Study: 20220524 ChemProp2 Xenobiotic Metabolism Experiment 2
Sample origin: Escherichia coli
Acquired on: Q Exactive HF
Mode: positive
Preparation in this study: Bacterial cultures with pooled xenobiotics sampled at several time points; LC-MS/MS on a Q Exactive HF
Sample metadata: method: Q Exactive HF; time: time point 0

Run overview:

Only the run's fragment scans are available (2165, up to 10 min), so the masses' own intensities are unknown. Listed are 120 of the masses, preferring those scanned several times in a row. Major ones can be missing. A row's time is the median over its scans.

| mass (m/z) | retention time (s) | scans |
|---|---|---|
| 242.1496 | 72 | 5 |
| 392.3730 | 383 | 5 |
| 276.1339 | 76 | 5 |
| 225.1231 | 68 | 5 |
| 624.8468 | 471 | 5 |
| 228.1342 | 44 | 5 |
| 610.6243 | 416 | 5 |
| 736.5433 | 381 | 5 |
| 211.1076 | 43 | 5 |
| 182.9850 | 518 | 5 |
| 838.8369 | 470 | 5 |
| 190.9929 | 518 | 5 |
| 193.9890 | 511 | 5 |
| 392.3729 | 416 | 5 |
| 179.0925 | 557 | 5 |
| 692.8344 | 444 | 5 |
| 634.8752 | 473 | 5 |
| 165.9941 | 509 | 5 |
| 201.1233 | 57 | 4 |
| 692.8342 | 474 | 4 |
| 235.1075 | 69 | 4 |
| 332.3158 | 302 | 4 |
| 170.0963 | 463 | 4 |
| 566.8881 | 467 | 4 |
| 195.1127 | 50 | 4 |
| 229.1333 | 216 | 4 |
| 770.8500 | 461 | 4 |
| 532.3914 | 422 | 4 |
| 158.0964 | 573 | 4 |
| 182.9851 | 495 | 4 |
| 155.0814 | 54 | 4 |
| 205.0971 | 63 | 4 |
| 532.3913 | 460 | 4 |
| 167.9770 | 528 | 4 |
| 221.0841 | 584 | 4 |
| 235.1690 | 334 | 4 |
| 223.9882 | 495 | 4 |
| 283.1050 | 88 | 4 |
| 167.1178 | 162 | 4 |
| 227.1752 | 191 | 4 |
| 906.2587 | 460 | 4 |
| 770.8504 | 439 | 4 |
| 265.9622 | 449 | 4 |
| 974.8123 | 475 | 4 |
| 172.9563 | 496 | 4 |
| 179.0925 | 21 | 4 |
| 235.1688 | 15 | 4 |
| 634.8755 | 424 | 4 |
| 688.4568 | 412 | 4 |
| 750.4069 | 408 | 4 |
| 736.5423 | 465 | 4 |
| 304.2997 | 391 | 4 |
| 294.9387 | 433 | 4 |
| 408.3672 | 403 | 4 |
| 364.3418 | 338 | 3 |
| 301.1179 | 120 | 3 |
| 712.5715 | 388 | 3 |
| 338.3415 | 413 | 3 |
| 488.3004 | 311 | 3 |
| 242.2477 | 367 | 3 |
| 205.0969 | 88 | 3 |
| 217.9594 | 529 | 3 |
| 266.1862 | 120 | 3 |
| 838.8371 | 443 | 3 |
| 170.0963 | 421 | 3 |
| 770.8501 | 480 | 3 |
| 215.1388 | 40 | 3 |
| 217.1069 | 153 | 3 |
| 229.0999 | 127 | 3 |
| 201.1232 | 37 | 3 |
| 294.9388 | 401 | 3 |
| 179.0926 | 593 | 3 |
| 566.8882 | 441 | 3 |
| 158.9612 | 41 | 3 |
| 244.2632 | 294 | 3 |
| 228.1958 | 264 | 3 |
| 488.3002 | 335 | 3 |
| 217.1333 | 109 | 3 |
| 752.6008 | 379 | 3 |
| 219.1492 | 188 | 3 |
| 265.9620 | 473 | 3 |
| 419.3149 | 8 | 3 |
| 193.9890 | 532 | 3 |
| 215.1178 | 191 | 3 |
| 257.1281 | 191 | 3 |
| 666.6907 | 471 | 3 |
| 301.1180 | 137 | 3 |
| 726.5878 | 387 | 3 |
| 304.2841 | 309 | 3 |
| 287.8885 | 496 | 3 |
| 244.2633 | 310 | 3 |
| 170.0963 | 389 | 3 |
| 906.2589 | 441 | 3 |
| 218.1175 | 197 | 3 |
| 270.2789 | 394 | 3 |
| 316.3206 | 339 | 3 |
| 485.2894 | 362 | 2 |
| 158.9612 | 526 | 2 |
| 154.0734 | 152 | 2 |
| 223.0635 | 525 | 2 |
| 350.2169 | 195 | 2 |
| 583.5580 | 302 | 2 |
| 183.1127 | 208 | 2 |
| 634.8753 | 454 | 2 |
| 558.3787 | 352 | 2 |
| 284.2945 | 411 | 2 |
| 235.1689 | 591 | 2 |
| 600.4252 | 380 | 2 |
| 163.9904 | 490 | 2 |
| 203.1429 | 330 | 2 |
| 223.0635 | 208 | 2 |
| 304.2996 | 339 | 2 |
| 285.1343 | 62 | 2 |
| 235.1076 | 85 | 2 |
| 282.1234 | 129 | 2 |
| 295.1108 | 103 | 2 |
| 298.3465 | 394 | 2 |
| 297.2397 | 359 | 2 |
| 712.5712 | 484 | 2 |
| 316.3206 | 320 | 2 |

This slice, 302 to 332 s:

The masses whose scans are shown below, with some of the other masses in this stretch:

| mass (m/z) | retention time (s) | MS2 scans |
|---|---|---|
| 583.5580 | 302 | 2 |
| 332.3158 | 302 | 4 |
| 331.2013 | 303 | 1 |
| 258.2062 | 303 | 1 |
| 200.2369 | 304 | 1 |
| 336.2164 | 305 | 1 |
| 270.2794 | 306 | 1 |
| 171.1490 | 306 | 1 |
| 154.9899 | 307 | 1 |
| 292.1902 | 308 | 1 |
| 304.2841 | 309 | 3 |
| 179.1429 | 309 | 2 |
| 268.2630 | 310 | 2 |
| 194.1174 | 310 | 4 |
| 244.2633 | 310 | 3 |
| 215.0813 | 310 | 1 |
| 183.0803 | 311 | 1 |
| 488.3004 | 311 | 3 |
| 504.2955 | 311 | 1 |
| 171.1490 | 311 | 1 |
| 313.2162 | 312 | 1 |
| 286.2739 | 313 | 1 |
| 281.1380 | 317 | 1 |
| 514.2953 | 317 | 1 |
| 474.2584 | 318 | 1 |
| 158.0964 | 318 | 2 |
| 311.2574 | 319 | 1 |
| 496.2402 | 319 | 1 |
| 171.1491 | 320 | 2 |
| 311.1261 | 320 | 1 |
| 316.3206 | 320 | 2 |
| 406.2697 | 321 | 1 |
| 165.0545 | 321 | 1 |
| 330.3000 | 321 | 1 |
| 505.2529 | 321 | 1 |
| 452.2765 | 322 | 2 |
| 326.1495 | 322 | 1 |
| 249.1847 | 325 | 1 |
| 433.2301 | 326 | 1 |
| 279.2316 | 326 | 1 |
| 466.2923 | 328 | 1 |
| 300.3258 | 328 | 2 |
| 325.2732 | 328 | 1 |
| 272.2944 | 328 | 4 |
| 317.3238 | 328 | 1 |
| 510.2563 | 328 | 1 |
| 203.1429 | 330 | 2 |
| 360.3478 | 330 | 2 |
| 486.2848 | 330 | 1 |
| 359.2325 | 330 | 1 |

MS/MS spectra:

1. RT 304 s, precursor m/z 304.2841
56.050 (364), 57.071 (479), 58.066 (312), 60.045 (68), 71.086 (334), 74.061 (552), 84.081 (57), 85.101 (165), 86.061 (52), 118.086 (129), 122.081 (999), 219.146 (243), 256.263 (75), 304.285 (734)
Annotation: Tentatively N,N-bis(2-hydroxyethyl)tridecan-1-amine oxide, CCCCCCCCCCCCC[N+]([O-])(CCO)CCO or a related isomer (C17H37NO3, [M+H]+).
Fragment ions: 56.050 = C3H6N+ | 57.071 = C4H9+ | 58.066 = C3H8N+ | 60.045 = C2H6NO+ | 71.086 = C5H11+ | 74.061 = C3H8NO+ | 84.081 = C5H10N+ | 85.101 = C6H13+ | 86.061 = C4H8NO+ | 118.086 = C5H12NO2+ | 122.081 = C4H12NO3+ | 256.263 = C16H34NO+ loss of CH4O2 | 304.285 = C17H38NO3+ (precursor)

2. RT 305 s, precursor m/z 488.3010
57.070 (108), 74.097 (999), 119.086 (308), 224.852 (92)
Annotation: Tentative composition C28H42NO6+. This scan alone may not settle the call.
Fragment ions: 57.070 = C4H9+ | 74.097 = C4H12N+ | 119.086 = C9H11+

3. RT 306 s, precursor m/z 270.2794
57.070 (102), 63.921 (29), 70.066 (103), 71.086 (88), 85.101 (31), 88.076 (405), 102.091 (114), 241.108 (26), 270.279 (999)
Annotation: Tentatively 4-tridecylmorpholine, CCCCCCCCCCCCCN1CCOCC1 or a related isomer (C17H35NO, [M+H]+).
Fragment ions: 57.070 = C4H9+ | 70.066 = C4H8N+ | 71.086 = C5H11+ | 85.101 = C6H13+ | 88.076 = C4H10NO+ | 102.091 = C5H12NO+ | 270.279 = C17H36NO+ (precursor)

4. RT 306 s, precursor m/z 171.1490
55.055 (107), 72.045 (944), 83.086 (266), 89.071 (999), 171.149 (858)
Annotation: C9H19N2O+; most likely C9H18N2O as [M+H]+. No structure assigned.
Fragment ions: 55.055 = C4H7+ | 72.045 = C3H6NO+ loss of C6H13N | 83.086 = C6H11+ loss of C3H8N2O | 89.071 = C3H9N2O+ loss of C6H10 | 171.149 = C9H19N2O+ (precursor)
Possible structures for C9H18N2O [M+H]+ (probability): 0.28 3-Cyclohexyl-1,1-dimethylurea, CN(C)C(=O)NC1CCCCC1 | 0.72 something else

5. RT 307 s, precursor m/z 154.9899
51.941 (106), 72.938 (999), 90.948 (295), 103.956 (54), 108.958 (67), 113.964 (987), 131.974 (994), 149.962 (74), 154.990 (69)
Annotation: Reads as inorganic or metal-containing ion.

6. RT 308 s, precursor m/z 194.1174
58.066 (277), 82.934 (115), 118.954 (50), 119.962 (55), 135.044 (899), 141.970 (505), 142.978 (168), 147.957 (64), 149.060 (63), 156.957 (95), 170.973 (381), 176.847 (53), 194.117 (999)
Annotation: The ion is C11H16NO2+. This scan alone may not settle the call.

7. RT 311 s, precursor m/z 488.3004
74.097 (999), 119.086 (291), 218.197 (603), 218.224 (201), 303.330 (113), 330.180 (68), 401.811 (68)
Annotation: Tentative composition C28H42NO6+.
Fragment ions: 74.097 = C4H12N+ | 119.086 = C9H11+

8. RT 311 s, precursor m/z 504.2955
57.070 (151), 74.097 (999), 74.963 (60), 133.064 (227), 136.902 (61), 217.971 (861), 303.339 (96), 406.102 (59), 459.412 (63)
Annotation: Fragments with one fitting formula: 74.097 C4H12N+, 57.070 C4H9+.

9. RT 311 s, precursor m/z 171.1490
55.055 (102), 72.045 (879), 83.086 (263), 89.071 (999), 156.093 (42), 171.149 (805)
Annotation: C9H19N2O+; most likely C9H18N2O as [M+H]+. No structure assigned.
Fragment ions: 55.055 = C4H7+ | 72.045 = C3H6NO+ loss of C6H13N | 83.086 = C6H11+ loss of C3H8N2O | 89.071 = C3H9N2O+ loss of C6H10 | 171.149 = C9H19N2O+ (precursor)
Possible structures for C9H18N2O [M+H]+ (probability): 0.28 3-Cyclohexyl-1,1-dimethylurea, CN(C)C(=O)NC1CCCCC1 | 0.72 something else

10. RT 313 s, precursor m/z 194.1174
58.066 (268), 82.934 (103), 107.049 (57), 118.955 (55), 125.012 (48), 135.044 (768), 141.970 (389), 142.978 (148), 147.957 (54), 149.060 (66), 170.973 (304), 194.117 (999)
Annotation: The ion is C11H16NO2+. This scan alone may not settle the call.
Fragment ions: 58.066 = C3H8N+ | 107.049 = C7H7O+ loss of C4H9NO | 135.044 = C8H7O2+ loss of C3H9N | 149.060 = C9H9O2+ loss of C2H7N | 194.117 = C11H16NO2+ (precursor)

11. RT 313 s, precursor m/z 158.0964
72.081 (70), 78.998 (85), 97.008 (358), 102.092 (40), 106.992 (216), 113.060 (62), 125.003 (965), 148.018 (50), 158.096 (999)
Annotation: Unassigned.

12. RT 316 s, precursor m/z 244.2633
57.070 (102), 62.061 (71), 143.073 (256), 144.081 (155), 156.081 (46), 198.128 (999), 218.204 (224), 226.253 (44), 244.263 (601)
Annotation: The ion is C15H34NO+. This scan alone may not settle the call. Some main peaks are unassigned, so the spectrum may be mixed.

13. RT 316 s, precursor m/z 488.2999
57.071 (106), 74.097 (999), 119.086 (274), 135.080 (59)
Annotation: Tentative composition C28H42NO6+. This scan alone may not settle the call.
Fragment ions: 57.071 = C4H9+ | 74.097 = C4H12N+ | 119.086 = C9H11+ | 135.080 = C9H11O+

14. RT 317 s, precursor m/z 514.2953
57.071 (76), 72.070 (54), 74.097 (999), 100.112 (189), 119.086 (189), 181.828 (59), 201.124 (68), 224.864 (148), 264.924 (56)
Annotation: Fragments with one fitting formula: 119.086 C9H11+, 100.112 C6H14N+, 74.097 C4H12N+. Candidate ion formulas, none certain: C33H40NO4+ 0.49.

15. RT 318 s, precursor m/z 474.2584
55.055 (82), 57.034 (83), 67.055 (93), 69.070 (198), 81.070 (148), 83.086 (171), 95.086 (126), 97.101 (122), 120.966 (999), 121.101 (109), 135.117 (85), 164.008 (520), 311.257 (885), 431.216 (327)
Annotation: The ion is C21H42NNaO7P+.
Fragment ions: 55.055 = C4H7+ | 57.034 = C3H5O+ | 67.055 = C5H7+ | 69.070 = C5H9+ | 81.070 = C6H9+ | 83.086 = C6H11+ | 95.086 = C7H11+ | 97.101 = C7H13+ | 121.101 = C9H13+ | 135.117 = C10H15+ | 164.008 = C2H8NNaO4P+ | 311.257 = C19H35O3+ | 431.216 = C19H37NaO7P+ loss of C2H5N

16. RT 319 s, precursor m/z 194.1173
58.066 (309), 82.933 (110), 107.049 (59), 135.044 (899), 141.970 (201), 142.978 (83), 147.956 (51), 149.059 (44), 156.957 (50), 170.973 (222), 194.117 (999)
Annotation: The ion is C11H16NO2+. This scan alone may not settle the call.
Fragment ions: 58.066 = C3H8N+ | 107.049 = C7H7O+ loss of C4H9NO | 135.044 = C8H7O2+ loss of C3H9N | 149.059 = C9H9O2+ loss of C2H7N | 194.117 = C11H16NO2+ (precursor)

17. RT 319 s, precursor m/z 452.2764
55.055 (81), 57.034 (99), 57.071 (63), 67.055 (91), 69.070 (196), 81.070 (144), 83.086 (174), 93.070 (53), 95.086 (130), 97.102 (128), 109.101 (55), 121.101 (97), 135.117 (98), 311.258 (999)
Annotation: Lipid: LPE 16:1 (C21H42NO7P, [M+H]+). Double-bond position and branching are not determined.
Fragment ions: 55.055 = C4H7+ | 57.034 = C3H5O+ | 57.071 = C4H9+ | 67.055 = C5H7+ | 69.070 = C5H9+ | 81.070 = C6H9+ | 83.086 = C6H11+ | 93.070 = C7H9+ | 95.086 = C7H11+ | 97.102 = C7H13+ | 109.101 = C8H13+ | 121.101 = C9H13+ | 135.117 = C10H15+ | 311.258 = C19H35O3+

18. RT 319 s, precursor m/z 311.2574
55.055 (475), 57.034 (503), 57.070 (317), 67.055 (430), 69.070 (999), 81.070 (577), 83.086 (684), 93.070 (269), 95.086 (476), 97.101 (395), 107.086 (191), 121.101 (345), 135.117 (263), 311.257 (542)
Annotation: The ion is C19H35O3+. Possibly formed in the source.
Fragment ions: 55.055 = C4H7+ | 57.034 = C3H5O+ | 57.070 = C4H9+ | 67.055 = C5H7+ | 69.070 = C5H9+ | 81.070 = C6H9+ | 83.086 = C6H11+ | 93.070 = C7H9+ | 95.086 = C7H11+ | 97.101 = C7H13+ | 107.086 = C8H11+ | 121.101 = C9H13+ | 135.117 = C10H15+ | 311.257 = C19H35O3+ (precursor)

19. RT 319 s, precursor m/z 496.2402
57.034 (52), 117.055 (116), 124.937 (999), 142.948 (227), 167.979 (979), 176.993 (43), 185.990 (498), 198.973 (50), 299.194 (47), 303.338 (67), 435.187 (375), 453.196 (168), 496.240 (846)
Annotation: Comes out with scan 17, and the two masses fit one molecule, C21H42NO7P, as [M+H]+ there and [M+2Na-H]+ here. Without that clue: Fragments with one fitting formula: 117.055 C5H9O3+, 57.034 C3H5O+.

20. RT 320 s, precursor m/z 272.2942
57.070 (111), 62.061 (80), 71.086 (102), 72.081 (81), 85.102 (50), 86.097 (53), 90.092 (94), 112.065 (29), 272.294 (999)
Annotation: C17H38NO+; most likely C17H37NO as [M+H]+. No structure assigned.
Fragment ions: 57.070 = C4H9+ | 62.061 = C2H8NO+ | 71.086 = C5H11+ | 72.081 = C4H10N+ | 85.102 = C6H13+ | 86.097 = C5H12N+ | 90.092 = C4H12NO+ | 272.294 = C17H38NO+ (precursor)

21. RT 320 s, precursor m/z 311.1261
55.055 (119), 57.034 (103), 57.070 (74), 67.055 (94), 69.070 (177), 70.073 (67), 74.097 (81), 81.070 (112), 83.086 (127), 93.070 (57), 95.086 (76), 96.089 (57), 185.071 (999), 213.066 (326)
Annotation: Fragments with one fitting formula: 95.086 C7H11+, 93.070 C7H9+, 83.086 C6H11+, 81.070 C6H9+, 74.097 C4H12N+, 69.070 C5H9+, 67.055 C5H7+, 57.070 C4H9+.

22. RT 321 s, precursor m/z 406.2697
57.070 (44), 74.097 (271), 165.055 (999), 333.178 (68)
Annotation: Tentative composition C22H36N3O4+.
Fragment ions: 57.070 = C4H9+ | 74.097 = C4H12N+ | 165.055 = C9H9O3+

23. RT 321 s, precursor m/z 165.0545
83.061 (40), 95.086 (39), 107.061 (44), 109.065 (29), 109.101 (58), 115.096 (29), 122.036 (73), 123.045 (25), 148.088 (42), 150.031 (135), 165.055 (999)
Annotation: The ion is C9H9O3+.
Fragment ions: 109.065 = C7H9O+ loss of C2O2 | 122.036 = C7H6O2+• | 123.045 = C7H7O2+ loss of C2H2O | 150.031 = C8H6O3+• | 165.055 = C9H9O3+ (precursor)

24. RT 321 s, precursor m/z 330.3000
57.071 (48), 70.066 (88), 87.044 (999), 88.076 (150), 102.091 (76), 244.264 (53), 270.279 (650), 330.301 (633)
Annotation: The ion is C19H40NO3+.
Fragment ions: 57.071 = C4H9+ | 70.066 = C4H8N+ | 87.044 = C4H7O2+ | 88.076 = C4H10NO+ | 102.091 = C5H12NO+ | 244.264 = C15H34NO+ loss of C4H6O2 | 270.279 = C17H36NO+ loss of C2H4O2 | 330.301 = C19H40NO3+ (precursor)
Possible structures for C19H39NO3 [M+H]+ (probability): 0.14 CCCCCCCCCCCCCN(CCO)CCOC(C)=O (in silico) | 0.86 something else

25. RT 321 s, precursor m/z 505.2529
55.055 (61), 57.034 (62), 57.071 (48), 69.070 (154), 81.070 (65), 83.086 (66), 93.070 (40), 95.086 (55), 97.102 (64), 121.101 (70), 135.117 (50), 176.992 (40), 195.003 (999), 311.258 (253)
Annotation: C22H43NaO9P+; most likely C22H43O9P as [M+Na]+. No structure assigned.
Fragment ions: 55.055 = C4H7+ | 57.034 = C3H5O+ | 57.071 = C4H9+ | 69.070 = C5H9+ | 81.070 = C6H9+ | 83.086 = C6H11+ | 93.070 = C7H9+ | 95.086 = C7H11+ | 97.102 = C7H13+ | 121.101 = C9H13+ | 135.117 = C10H15+ | 176.992 = C3H7NaO5P+ | 195.003 = C3H9NaO6P+ | 311.258 = C19H35O3+

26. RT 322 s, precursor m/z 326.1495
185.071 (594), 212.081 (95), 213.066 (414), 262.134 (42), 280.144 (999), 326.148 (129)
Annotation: C18H20N3O3+; most likely C18H19N3O3 as [M+H]+. No structure assigned.
Fragment ions: 185.071 = C11H9N2O+ | 212.081 = C12H10N3O+ | 213.066 = C12H9N2O2+ | 262.134 = C17H16N3+ loss of CH2O2 + H2O | 280.144 = C17H18N3O+ loss of CH2O2 | 326.148 = C18H20N3O3+ (precursor)
Possible structures for C18H19N3O3 [M+H]+ (probability): 0.05 CCC(C)C(NC(=O)c1cc2c(cn1)[nH]c1ccccc12)C(=O)O | 0.04 CC(C)CC(NC(=O)c1nccc2c1[nH]c1ccccc12)C(=O)O (in silico) | 0.03 CC(C)CC(NC(=O)c1cc2c(cn1)[nH]c1ccccc12)C(=O)O | 0.88 something else

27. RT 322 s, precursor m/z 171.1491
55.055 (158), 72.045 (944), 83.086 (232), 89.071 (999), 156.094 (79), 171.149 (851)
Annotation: C9H19N2O+; most likely C9H18N2O as [M+H]+. No structure assigned.
Fragment ions: 55.055 = C4H7+ | 72.045 = C3H6NO+ loss of C6H13N | 83.086 = C6H11+ loss of C3H8N2O | 89.071 = C3H9N2O+ loss of C6H10 | 171.149 = C9H19N2O+ (precursor)
Possible structures for C9H18N2O [M+H]+ (probability): 0.28 3-Cyclohexyl-1,1-dimethylurea, CN(C)C(=O)NC1CCCCC1 | 0.72 something else

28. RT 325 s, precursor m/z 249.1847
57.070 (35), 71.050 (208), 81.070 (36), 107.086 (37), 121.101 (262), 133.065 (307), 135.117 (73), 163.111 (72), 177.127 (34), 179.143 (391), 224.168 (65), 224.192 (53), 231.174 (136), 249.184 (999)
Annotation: The ion is C16H25O2+.
Fragment ions: 57.070 = C4H9+ | 71.050 = C4H7O+ | 81.070 = C6H9+ | 107.086 = C8H11+ | 121.101 = C9H13+ | 133.065 = C9H9O+ | 135.117 = C10H15+ | 163.111 = C11H15O+ loss of C5H10O | 177.127 = C12H17O+ loss of C4H8O | 179.143 = C12H19O+ loss of C4H6O | 231.174 = C16H23O+ loss of H2O | 249.184 = C16H25O2+ (precursor)

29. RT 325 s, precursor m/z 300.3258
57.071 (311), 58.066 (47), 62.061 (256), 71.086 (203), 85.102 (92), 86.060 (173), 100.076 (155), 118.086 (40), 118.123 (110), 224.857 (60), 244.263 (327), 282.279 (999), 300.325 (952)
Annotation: C19H42NO+; most likely C19H41NO as [M+H]+. No structure assigned.

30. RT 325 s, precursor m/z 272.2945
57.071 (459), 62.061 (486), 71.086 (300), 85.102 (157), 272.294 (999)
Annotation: C17H38NO+; most likely C17H37NO as [M+H]+. No structure assigned.
Fragment ions: 57.071 = C4H9+ | 62.061 = C2H8NO+ | 71.086 = C5H11+ | 85.102 = C6H13+ | 272.294 = C17H38NO+ (precursor)
Possible structures for C17H37NO [M+H]+ (probability): 0.12 CCCCCCCCCCCCCC(C)NCCO (in silico) | 0.10 2-pentadecoxyethanamine, CCCCCCCCCCCCCCCOCCN | 0.78 something else

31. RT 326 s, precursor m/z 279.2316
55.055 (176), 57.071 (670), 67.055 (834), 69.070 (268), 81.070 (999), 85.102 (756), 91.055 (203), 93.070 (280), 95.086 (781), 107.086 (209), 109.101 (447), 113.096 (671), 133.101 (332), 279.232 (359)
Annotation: The ion is C18H31O2+.
Fragment ions: 55.055 = C4H7+ | 57.071 = C4H9+ | 67.055 = C5H7+ | 69.070 = C5H9+ | 81.070 = C6H9+ | 85.102 = C6H13+ | 91.055 = C7H7+ | 93.070 = C7H9+ | 95.086 = C7H11+ | 107.086 = C8H11+ | 109.101 = C8H13+ | 113.096 = C7H13O+ | 133.101 = C10H13+ | 279.232 = C18H31O2+ (precursor)

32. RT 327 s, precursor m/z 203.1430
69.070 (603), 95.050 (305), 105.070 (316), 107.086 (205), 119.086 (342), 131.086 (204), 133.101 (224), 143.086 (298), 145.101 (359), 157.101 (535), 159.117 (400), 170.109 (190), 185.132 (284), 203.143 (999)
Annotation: The ion is C14H19O+.
Fragment ions: 69.070 = C5H9+ | 95.050 = C6H7O+ | 105.070 = C8H9+ loss of C6H10O | 107.086 = C8H11+ loss of C6H8O | 119.086 = C9H11+ loss of C5H8O | 131.086 = C10H11+ loss of C4H8O | 133.101 = C10H13+ loss of C4H6O | 143.086 = C11H11+ loss of C3H8O | 145.101 = C11H13+ loss of C3H6O | 157.101 = C12H13+ loss of C2H6O | 159.117 = C12H15+ loss of C2H4O | 170.109 = C13H14+• | 185.132 = C14H17+ loss of H2O | 203.143 = C14H19O+ (precursor)

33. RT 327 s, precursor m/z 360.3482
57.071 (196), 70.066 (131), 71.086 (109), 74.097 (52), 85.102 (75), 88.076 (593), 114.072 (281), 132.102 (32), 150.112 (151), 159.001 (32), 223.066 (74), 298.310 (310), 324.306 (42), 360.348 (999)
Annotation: Tentative composition C21H46NO3+.
Fragment ions: 57.071 = C4H9+ | 70.066 = C4H8N+ | 71.086 = C5H11+ | 74.097 = C4H12N+ | 85.102 = C6H13+ | 88.076 = C4H10NO+ | 132.102 = C6H14NO2+ | 150.112 = C6H16NO3+ | 298.310 = C19H40NO+ loss of C2H6O2 | 360.348 = C21H46NO3+ (precursor)

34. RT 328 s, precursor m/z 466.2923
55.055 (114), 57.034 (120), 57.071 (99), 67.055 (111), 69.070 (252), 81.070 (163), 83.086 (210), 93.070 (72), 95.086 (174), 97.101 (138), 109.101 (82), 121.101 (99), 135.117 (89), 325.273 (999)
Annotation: LPE 17:1, C22H44NO7P, [M+H]+; lysophosphatidylethanolamine by its class-specific fragments.
Fragment ions: 55.055 = C4H7+ | 57.034 = C3H5O+ | 57.071 = C4H9+ | 67.055 = C5H7+ | 69.070 = C5H9+ | 81.070 = C6H9+ | 83.086 = C6H11+ | 93.070 = C7H9+ | 95.086 = C7H11+ | 97.101 = C7H13+ | 109.101 = C8H13+ | 121.101 = C9H13+ | 135.117 = C10H15+ | 325.273 = C20H37O3+

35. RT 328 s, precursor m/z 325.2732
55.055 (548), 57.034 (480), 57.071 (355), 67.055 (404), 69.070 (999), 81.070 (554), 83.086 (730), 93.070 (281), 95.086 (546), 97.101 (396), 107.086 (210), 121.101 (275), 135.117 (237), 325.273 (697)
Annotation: The ion is C20H37O3+.
Fragment ions: 55.055 = C4H7+ | 57.034 = C3H5O+ | 57.071 = C4H9+ | 67.055 = C5H7+ | 69.070 = C5H9+ | 81.070 = C6H9+ | 83.086 = C6H11+ | 93.070 = C7H9+ | 95.086 = C7H11+ | 97.101 = C7H13+ | 107.086 = C8H11+ | 121.101 = C9H13+ | 135.117 = C10H15+ | 325.273 = C20H37O3+ (precursor)

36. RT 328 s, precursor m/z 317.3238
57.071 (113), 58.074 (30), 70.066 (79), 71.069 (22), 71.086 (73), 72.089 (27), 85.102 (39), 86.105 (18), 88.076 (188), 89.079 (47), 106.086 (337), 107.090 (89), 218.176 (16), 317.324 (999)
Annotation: C19H42NO2+; most likely C19H41NO2 as [M+H]+. No structure assigned. The selected precursor is its M+1 isotope peak.

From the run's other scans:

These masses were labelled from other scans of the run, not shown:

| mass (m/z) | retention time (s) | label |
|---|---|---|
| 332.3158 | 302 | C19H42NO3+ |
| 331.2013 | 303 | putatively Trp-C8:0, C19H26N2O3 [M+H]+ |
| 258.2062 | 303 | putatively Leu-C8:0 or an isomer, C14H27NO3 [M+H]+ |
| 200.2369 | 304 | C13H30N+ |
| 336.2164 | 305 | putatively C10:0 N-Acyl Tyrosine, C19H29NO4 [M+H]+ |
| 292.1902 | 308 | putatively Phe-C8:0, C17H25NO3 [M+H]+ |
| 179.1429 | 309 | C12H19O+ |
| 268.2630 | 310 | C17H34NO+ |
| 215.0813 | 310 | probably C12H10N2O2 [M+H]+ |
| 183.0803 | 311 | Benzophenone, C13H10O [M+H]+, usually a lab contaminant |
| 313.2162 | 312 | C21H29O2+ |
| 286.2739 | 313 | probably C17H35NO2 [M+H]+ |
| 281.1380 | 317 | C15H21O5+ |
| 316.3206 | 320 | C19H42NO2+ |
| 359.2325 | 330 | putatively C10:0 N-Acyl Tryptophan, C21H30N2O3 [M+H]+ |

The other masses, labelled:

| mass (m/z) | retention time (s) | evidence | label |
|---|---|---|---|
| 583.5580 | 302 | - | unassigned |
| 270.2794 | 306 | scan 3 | tentatively 4-tridecylmorpholine or an isomer, C17H35NO [M+H]+, usually a lab contaminant |
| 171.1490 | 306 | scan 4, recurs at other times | probably C9H18N2O [M+H]+ (perhaps background, or a peak's tail) |
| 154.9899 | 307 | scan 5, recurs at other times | probably an inorganic or metal-containing ion (perhaps background, or a peak's tail) |
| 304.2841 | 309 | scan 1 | tentatively N,N-bis(2-hydroxyethyl)tridecan-1-amine oxide or an isomer, C17H37NO3 [M+H]+, usually a lab contaminant |
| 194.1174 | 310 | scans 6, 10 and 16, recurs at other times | probably C11H16NO2+ (perhaps background, or a peak's tail) |
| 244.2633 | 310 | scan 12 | probably C15H34NO+ (the spectrum may be mixed) |
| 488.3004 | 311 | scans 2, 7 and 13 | tentatively C28H42NO6+ |
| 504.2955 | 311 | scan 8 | unassigned |
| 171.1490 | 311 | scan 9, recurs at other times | probably C9H18N2O [M+H]+ (perhaps background, or a peak's tail) |
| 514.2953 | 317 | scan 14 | unassigned |
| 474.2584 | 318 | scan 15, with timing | probably [M+Na]+ of the molecule that gives 452.2765 (LPE 16:1) |
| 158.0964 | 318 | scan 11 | unassigned |
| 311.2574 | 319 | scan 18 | C19H35O3+ |
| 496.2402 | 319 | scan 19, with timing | probably [M+2Na-H]+ of the molecule that gives 452.2765 (LPE 16:1) |
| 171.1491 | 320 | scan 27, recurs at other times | probably C9H18N2O [M+H]+ (perhaps background, or a peak's tail) |
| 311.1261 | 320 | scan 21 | unassigned |
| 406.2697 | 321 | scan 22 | tentatively C22H36N3O4+ |
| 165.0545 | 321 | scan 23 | C9H9O3+ |
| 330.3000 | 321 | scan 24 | C19H40NO3+ |
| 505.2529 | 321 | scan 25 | probably C22H43O9P [M+Na]+ |
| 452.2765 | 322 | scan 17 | LPE 16:1, C21H42NO7P [M+H]+ |
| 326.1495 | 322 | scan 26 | probably C18H19N3O3 [M+H]+ |
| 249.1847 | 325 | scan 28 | C16H25O2+ |
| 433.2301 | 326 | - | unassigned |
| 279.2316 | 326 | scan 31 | C18H31O2+ |
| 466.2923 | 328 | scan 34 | LPE 17:1, C22H44NO7P [M+H]+ |
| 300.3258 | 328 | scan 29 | probably C19H41NO [M+H]+ |
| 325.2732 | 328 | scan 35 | C20H37O3+ |
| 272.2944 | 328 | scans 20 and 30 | probably C17H37NO [M+H]+ |
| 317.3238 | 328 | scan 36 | perhaps an isotope peak of C19H42NO2+ |
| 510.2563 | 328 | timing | probably [M+2Na-H]+ of the molecule that gives 466.2923 (LPE 17:1) |
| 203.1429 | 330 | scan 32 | C14H19O+ |
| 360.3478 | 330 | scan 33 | tentatively C21H46NO3+ |
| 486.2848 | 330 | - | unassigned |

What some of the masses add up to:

- At 322 s, 3 masses probably come from one molecule, LPE 16:1 (C21H42NO7P): 452.2765 [M+H]+, 474.2584 [M+Na]+ and 496.2402 [M+2Na-H]+.
- At 328 s, 2 masses probably come from one molecule, LPE 17:1 (C22H44NO7P): 466.2923 [M+H]+ and 510.2563 [M+2Na-H]+.